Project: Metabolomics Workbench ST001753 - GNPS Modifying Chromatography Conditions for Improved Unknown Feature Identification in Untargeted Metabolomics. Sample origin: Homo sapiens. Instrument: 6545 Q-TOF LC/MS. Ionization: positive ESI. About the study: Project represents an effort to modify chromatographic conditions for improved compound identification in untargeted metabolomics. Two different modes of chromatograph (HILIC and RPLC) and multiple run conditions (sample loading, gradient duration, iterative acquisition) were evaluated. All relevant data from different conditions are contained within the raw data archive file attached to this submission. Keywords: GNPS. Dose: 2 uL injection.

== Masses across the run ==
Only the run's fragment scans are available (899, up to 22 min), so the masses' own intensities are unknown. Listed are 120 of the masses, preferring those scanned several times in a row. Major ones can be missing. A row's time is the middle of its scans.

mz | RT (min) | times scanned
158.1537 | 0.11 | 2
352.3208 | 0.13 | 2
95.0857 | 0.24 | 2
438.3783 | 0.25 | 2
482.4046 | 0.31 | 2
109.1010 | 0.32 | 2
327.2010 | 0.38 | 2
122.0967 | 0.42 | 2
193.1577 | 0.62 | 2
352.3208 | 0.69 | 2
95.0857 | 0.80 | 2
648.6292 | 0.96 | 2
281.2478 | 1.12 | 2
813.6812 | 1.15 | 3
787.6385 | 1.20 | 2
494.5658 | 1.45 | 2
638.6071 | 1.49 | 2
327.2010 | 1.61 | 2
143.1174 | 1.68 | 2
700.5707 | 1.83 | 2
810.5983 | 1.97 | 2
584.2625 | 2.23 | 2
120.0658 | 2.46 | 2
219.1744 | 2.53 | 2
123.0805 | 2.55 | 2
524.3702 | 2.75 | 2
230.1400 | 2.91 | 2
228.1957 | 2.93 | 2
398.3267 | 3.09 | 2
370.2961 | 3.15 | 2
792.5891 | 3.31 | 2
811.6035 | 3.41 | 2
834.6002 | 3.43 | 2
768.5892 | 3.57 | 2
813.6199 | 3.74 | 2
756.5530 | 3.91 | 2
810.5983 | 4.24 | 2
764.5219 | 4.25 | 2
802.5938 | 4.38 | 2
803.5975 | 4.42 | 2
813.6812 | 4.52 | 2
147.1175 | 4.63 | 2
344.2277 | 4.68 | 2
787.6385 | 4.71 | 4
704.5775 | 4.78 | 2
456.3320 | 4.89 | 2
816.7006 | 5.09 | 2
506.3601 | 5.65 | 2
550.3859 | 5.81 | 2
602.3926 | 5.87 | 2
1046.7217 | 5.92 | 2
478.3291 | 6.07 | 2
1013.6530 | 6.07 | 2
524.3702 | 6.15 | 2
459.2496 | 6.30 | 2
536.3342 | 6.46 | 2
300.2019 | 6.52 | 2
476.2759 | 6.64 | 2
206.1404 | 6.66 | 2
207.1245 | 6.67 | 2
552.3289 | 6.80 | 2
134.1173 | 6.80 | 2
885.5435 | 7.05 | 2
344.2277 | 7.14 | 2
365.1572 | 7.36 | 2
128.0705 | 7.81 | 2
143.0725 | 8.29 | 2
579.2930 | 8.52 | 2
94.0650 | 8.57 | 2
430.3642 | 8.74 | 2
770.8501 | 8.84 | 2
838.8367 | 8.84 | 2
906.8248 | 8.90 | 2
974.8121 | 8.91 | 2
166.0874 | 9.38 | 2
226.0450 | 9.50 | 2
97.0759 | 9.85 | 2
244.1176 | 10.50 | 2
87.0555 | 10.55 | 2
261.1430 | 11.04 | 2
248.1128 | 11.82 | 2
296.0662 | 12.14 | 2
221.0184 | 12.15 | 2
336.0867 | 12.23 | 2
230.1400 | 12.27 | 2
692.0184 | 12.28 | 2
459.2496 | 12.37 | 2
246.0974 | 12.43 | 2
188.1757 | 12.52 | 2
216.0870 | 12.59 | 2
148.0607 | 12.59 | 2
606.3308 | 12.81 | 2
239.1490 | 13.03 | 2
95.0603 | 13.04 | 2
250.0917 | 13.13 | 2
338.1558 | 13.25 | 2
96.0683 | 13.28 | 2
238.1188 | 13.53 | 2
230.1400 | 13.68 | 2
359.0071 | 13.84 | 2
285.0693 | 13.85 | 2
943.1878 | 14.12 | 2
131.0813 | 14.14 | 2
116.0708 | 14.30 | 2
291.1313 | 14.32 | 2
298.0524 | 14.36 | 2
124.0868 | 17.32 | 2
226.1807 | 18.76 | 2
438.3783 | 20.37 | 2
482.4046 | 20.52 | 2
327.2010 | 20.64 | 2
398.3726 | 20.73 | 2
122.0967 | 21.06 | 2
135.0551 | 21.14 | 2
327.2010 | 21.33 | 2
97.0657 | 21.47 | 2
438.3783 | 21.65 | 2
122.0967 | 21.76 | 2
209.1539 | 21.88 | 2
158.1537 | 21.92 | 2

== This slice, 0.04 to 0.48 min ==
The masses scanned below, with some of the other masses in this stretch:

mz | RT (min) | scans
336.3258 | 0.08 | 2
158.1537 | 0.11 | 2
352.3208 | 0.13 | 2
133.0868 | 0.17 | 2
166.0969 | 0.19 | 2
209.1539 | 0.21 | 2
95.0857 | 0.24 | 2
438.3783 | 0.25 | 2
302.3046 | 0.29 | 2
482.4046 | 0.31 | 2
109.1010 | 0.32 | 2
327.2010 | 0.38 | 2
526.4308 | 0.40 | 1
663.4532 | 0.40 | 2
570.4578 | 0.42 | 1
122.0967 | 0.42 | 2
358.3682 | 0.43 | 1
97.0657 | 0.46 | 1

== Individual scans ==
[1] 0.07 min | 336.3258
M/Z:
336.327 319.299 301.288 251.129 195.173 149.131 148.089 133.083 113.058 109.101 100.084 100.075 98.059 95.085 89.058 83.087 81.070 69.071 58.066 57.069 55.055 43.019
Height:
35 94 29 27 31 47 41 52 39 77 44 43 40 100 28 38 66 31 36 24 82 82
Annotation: Tentatively the lipid FA 22:2 amide (C22H41NO, [M+H]+).

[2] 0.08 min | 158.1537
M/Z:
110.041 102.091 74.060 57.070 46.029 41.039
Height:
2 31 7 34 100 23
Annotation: Likely formula C9H19NO ([M+H]+, ion C9H20NO+). Class: Carboxylic acids and derivatives.
Peak formulas, by exact mass: m/z 41.039 C3H5+ (loss of C6H15NO); m/z 46.029 CH4NO+ (loss of C8H16); m/z 57.070 C4H9+ (loss of C5H11NO); m/z 74.060 C3H8NO+ (loss of C6H12); m/z 102.091 C5H12NO+ (loss of C4H8)

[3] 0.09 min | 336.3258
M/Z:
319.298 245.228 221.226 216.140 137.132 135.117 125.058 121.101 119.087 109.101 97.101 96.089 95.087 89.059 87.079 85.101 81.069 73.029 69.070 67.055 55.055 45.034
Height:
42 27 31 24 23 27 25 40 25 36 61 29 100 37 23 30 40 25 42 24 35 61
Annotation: Tentative composition C22H42NO+.

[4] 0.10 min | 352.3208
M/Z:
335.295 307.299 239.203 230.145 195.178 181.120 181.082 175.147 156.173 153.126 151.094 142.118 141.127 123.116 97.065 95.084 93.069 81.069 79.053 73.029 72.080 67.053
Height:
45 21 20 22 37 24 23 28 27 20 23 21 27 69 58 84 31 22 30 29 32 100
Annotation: The ion is C22H42NO2+.

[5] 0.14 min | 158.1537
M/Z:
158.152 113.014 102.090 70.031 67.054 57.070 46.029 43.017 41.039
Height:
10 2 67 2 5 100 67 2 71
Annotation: Likely formula C9H19NO ([M+H]+, ion C9H20NO+). Class: Carboxylic acids and derivatives.
Peak formulas, by exact mass: m/z 41.039 C3H5+ (loss of C6H15NO); m/z 46.029 CH4NO+ (loss of C8H16); m/z 57.070 C4H9+ (loss of C5H11NO); m/z 67.054 C5H7+; m/z 102.090 C5H12NO+ (loss of C4H8); m/z 158.152 precursor

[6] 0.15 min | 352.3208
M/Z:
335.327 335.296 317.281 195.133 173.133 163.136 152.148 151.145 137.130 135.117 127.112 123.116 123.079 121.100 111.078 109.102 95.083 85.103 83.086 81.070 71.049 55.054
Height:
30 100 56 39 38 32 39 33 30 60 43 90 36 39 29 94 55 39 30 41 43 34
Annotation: The ion is C22H42NO2+.

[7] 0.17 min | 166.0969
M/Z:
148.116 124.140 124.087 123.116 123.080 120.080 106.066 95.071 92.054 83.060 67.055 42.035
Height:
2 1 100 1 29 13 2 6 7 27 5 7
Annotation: Tentative composition C8H12N3O+. This spectrum alone may not be enough to confirm it.
Structure candidates for C8H11N3O [M+H]+, most likely first: 1-(4,6-dimethyl-1,3,5-triazin-2-yl)propan-2-one, CC(=O)Cc1nc(C)nc(C)n1 0.11; CC(=O)Nc1cnc(C)nc1C (in silico) 0.06; none of these 0.83
Peak formulas, by exact mass: m/z 42.035 C2H4N+ (loss of C6H8N2O); m/z 67.055 C5H7+ (loss of C3H5N3O); m/z 83.060 C4H7N2+ (loss of C4H5NO); m/z 124.087 C6H10N3+ (loss of C2H2O)

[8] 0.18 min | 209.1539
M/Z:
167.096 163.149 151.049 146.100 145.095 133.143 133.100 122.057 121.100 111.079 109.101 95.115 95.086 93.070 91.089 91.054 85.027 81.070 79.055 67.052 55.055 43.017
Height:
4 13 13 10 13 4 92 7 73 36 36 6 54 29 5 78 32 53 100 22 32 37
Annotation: The ion is C13H21O2+.
Peak formulas, by exact mass: m/z 43.017 C2H3O+ (loss of C11H18O); m/z 55.055 C4H7+ (loss of C9H14O2); m/z 81.070 C6H9+ (loss of C7H12O2); m/z 91.054 C7H7+ (loss of C6H14O2); m/z 93.070 C7H9+ (loss of C6H12O2); m/z 95.086 C7H11+ (loss of C6H10O2); m/z 109.101 C8H13+ (loss of C5H8O2); m/z 121.100 C9H13+ (loss of C4H8O2); m/z 133.100 C10H13+ (loss of C3H8O2); m/z 163.149 C12H19+ (loss of CH2O2)

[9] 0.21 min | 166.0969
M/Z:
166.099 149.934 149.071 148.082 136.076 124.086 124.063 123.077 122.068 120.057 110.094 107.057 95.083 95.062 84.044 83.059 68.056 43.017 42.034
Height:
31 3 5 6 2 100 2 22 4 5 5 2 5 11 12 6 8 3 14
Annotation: Precursor loses C2H2O to 124.086. Low-mass fragments fit 84.044 C4H6NO+, 42.034 C2H4N+.

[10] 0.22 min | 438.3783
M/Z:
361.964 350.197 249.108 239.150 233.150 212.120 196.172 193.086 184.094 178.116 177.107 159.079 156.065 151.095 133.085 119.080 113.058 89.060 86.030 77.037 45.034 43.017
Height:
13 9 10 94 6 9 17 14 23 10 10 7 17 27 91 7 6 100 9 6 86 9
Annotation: Tentative composition C23H52NO6+. A better scan would help confirm this.
Structure candidates for C23H48O6 [M+NH4]+, most likely first: 2-[2-[2-[2-(2-tridecoxyethoxy)ethoxy]ethoxy]ethoxy]ethanol, CCCCCCCCCCCCCOCCOCCOCCOCCOCCO 0.24; none of these 0.76
Peak formulas, by exact mass: m/z 43.017 C2H3O+; m/z 45.034 C2H5O+

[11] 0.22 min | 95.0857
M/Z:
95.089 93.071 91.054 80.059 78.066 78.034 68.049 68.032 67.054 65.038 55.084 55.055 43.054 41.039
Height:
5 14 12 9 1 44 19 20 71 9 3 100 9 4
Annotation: The ion is C7H11+.
Peak formulas, by exact mass: m/z 43.054 C3H7+ (loss of C4H4); m/z 55.055 C4H7+ (loss of C3H4); m/z 65.038 C5H5+ (loss of C2H6); m/z 67.054 C5H7+ (loss of C2H4)

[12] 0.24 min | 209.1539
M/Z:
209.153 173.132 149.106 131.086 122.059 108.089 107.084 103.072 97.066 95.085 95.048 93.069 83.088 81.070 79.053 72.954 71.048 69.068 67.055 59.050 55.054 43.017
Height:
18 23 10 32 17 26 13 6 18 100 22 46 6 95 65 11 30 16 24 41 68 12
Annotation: The ion is C13H21O2+.
Peak formulas, by exact mass: m/z 43.017 C2H3O+ (loss of C11H18O); m/z 55.054 C4H7+ (loss of C9H14O2); m/z 59.050 C3H7O+ (loss of C10H14O); m/z 67.055 C5H7+ (loss of C8H14O2); m/z 79.053 C6H7+ (loss of C7H14O2); m/z 81.070 C6H9+ (loss of C7H12O2); m/z 95.048 C6H7O+ (loss of C7H14O); m/z 95.085 C7H11+ (loss of C6H10O2); m/z 131.086 C10H11+; m/z 173.132 C13H17+ (loss of 2 H2O); m/z 209.153 precursor

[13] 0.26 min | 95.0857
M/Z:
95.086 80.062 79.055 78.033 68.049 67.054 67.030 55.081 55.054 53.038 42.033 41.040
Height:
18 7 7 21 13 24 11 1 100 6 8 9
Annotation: The ion is C7H11+.
Peak formulas, by exact mass: m/z 53.038 C4H5+ (loss of C3H6); m/z 55.054 C4H7+ (loss of C3H4); m/z 67.054 C5H7+ (loss of C2H4); m/z 95.086 precursor

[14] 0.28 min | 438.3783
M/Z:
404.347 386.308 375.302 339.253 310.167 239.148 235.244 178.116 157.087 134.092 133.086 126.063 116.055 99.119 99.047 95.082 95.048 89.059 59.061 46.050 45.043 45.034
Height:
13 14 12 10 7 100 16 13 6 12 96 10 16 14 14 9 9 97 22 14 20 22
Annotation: Likely formula C23H48O6 ([M+NH4]+, ion C23H52NO6+). Class: Organooxygen compounds.
Structure candidates for C23H48O6 [M+NH4]+, most likely first: 2-[2-[2-[2-(2-tridecoxyethoxy)ethoxy]ethoxy]ethoxy]ethanol, CCCCCCCCCCCCCOCCOCCOCCOCCOCCO 0.38; none of these 0.62
Peak formulas, by exact mass: m/z 45.034 C2H5O+; m/z 239.148 C10H23O6+ (loss of C13H29N)

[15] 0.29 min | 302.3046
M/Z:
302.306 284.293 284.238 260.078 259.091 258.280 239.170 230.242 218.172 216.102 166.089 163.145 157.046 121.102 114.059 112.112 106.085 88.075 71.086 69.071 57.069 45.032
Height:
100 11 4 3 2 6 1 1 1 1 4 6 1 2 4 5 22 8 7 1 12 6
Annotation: The ion is C18H40NO2+.

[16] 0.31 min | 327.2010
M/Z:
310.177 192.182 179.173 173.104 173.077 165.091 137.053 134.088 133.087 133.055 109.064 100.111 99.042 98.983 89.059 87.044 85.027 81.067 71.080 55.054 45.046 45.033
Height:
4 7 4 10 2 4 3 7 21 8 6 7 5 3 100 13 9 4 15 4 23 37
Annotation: [M+H]+ of C14H30O8, probably heptaethylene glycol, OCCOCCOCCOCCOCCOCCOCCO. Class: Organooxygen compounds.
Structure candidates for C14H30O8 [M+H]+, most likely first: heptaethylene glycol, OCCOCCOCCOCCOCCOCCOCCO 0.89; none of these 0.11
Peak formulas, by exact mass: m/z 45.033 C2H5O+; m/z 55.054 C4H7+; m/z 87.044 C4H7O2+; m/z 89.059 C4H9O2+; m/z 109.064 C7H9O+; m/z 133.087 C6H13O3+ (loss of C8H18O5)

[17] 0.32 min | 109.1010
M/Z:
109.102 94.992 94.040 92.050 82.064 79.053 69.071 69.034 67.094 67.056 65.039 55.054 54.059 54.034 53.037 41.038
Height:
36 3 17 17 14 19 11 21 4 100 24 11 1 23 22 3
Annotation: The ion is C8H13+. A better scan would help confirm this. Some main peaks are unassigned, so the spectrum may be mixed.

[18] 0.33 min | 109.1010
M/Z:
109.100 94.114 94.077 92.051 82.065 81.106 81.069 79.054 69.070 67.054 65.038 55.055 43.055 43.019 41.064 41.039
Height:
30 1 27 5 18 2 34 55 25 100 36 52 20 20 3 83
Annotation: The ion is C8H13+.
Peak formulas, by exact mass: m/z 41.039 C3H5+ (loss of C5H8); m/z 43.055 C3H7+ (loss of C5H6); m/z 55.055 C4H7+ (loss of C4H6); m/z 65.038 C5H5+ (loss of C3H8); m/z 67.054 C5H7+ (loss of C3H6); m/z 69.070 C5H9+ (loss of C3H4); m/z 79.054 C6H7+ (loss of C2H6); m/z 81.069 C6H9+ (loss of C2H4); m/z 109.100 precursor

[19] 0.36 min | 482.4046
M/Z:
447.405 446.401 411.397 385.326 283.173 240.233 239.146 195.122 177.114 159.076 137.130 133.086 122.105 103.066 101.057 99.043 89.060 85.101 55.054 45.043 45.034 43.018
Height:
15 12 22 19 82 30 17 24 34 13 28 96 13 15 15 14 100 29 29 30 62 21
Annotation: Tentative composition C25H56NO7+. This spectrum alone may not be enough to confirm it.
Peak formulas, by exact mass: m/z 43.018 C2H3O+; m/z 45.034 C2H5O+; m/z 55.054 C4H7+; m/z 85.101 C6H13+; m/z 99.043 C5H7O2+; m/z 195.122 C8H19O5+; m/z 240.233 C15H30NO+

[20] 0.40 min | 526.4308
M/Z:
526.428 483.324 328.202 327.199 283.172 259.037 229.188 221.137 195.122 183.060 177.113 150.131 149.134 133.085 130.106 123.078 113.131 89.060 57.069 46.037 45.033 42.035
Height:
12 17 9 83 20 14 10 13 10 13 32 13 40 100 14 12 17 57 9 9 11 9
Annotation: Tentative composition C27H60NO8+.

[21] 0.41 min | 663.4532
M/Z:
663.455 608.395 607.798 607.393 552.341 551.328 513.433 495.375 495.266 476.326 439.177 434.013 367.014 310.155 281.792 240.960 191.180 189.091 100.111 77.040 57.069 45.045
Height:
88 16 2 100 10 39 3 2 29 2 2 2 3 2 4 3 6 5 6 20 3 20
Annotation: Tentative composition C42H64O4P+. This spectrum alone may not be enough to confirm it.
Structure candidates for C42H63O4P [M+H]+, most likely first: Tris(2,4-di-tert-butylphenyl)phosphate, CC(C)(C)c1ccc(OP(=O)(Oc2ccc(C(C)(C)C)cc2C(C)(C)C)Oc2ccc(C(C)(C)C)cc2C(C)(C)C)c(C(C)(C)C)c1 0.17; tris[2-(2,4,4-trimethylpentan-2-yl)phenyl] phosphate, CC(C)(C)CC(C)(C)c1ccccc1OP(=O)(Oc1ccccc1C(C)(C)CC(C)(C)C)Oc1ccccc1C(C)(C)CC(C)(C)C 0.03; none of these 0.80
Peak formulas, by exact mass: m/z 495.266 C30H40O4P+ (loss of C12H24); m/z 551.328 C34H48O4P+ (loss of C8H16); m/z 607.393 C38H56O4P+ (loss of C4H8); m/z 663.455 precursor

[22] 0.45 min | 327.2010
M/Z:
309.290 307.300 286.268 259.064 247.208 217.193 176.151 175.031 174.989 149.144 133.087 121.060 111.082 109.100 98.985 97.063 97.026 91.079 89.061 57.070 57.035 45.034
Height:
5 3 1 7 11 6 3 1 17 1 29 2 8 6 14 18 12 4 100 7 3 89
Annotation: [M+H]+ of C14H30O8, probably heptaethylene glycol, OCCOCCOCCOCCOCCOCCOCCO. Class: Organooxygen compounds. A better scan would help confirm this.
Structure candidates for C14H30O8 [M+H]+, most likely first: heptaethylene glycol, OCCOCCOCCOCCOCCOCCOCCO 0.88; none of these 0.12
Peak formulas, by exact mass: m/z 45.034 C2H5O+; m/z 57.070 C4H9+; m/z 89.061 C4H9O2+; m/z 133.087 C6H13O3+ (loss of C8H18O5)

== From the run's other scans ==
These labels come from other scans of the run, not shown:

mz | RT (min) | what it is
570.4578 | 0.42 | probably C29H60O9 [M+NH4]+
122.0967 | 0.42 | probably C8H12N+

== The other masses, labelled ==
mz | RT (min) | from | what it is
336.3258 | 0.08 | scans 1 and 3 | tentatively FA 22:2 amide, C22H41NO [M+H]+, usually a lab contaminant
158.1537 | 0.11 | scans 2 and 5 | probably C9H19NO [M+H]+
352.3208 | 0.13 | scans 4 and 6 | probably C22H42NO2+
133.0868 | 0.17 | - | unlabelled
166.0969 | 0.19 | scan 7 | tentatively C8H12N3O+
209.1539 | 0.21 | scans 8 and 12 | C13H21O2+
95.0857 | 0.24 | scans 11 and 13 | C7H11+
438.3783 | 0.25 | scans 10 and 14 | probably C23H48O6 [M+NH4]+
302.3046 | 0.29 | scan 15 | probably C18H40NO2+
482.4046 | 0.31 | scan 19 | tentatively C25H56NO7+
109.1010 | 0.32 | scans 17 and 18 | probably C8H13+ (the spectrum may be mixed)
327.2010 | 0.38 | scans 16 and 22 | likely heptaethylene glycol, C14H30O8 [M+H]+, usually a lab contaminant
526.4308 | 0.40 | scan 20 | tentatively C27H60NO8+
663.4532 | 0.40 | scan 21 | tentatively C42H64O4P+
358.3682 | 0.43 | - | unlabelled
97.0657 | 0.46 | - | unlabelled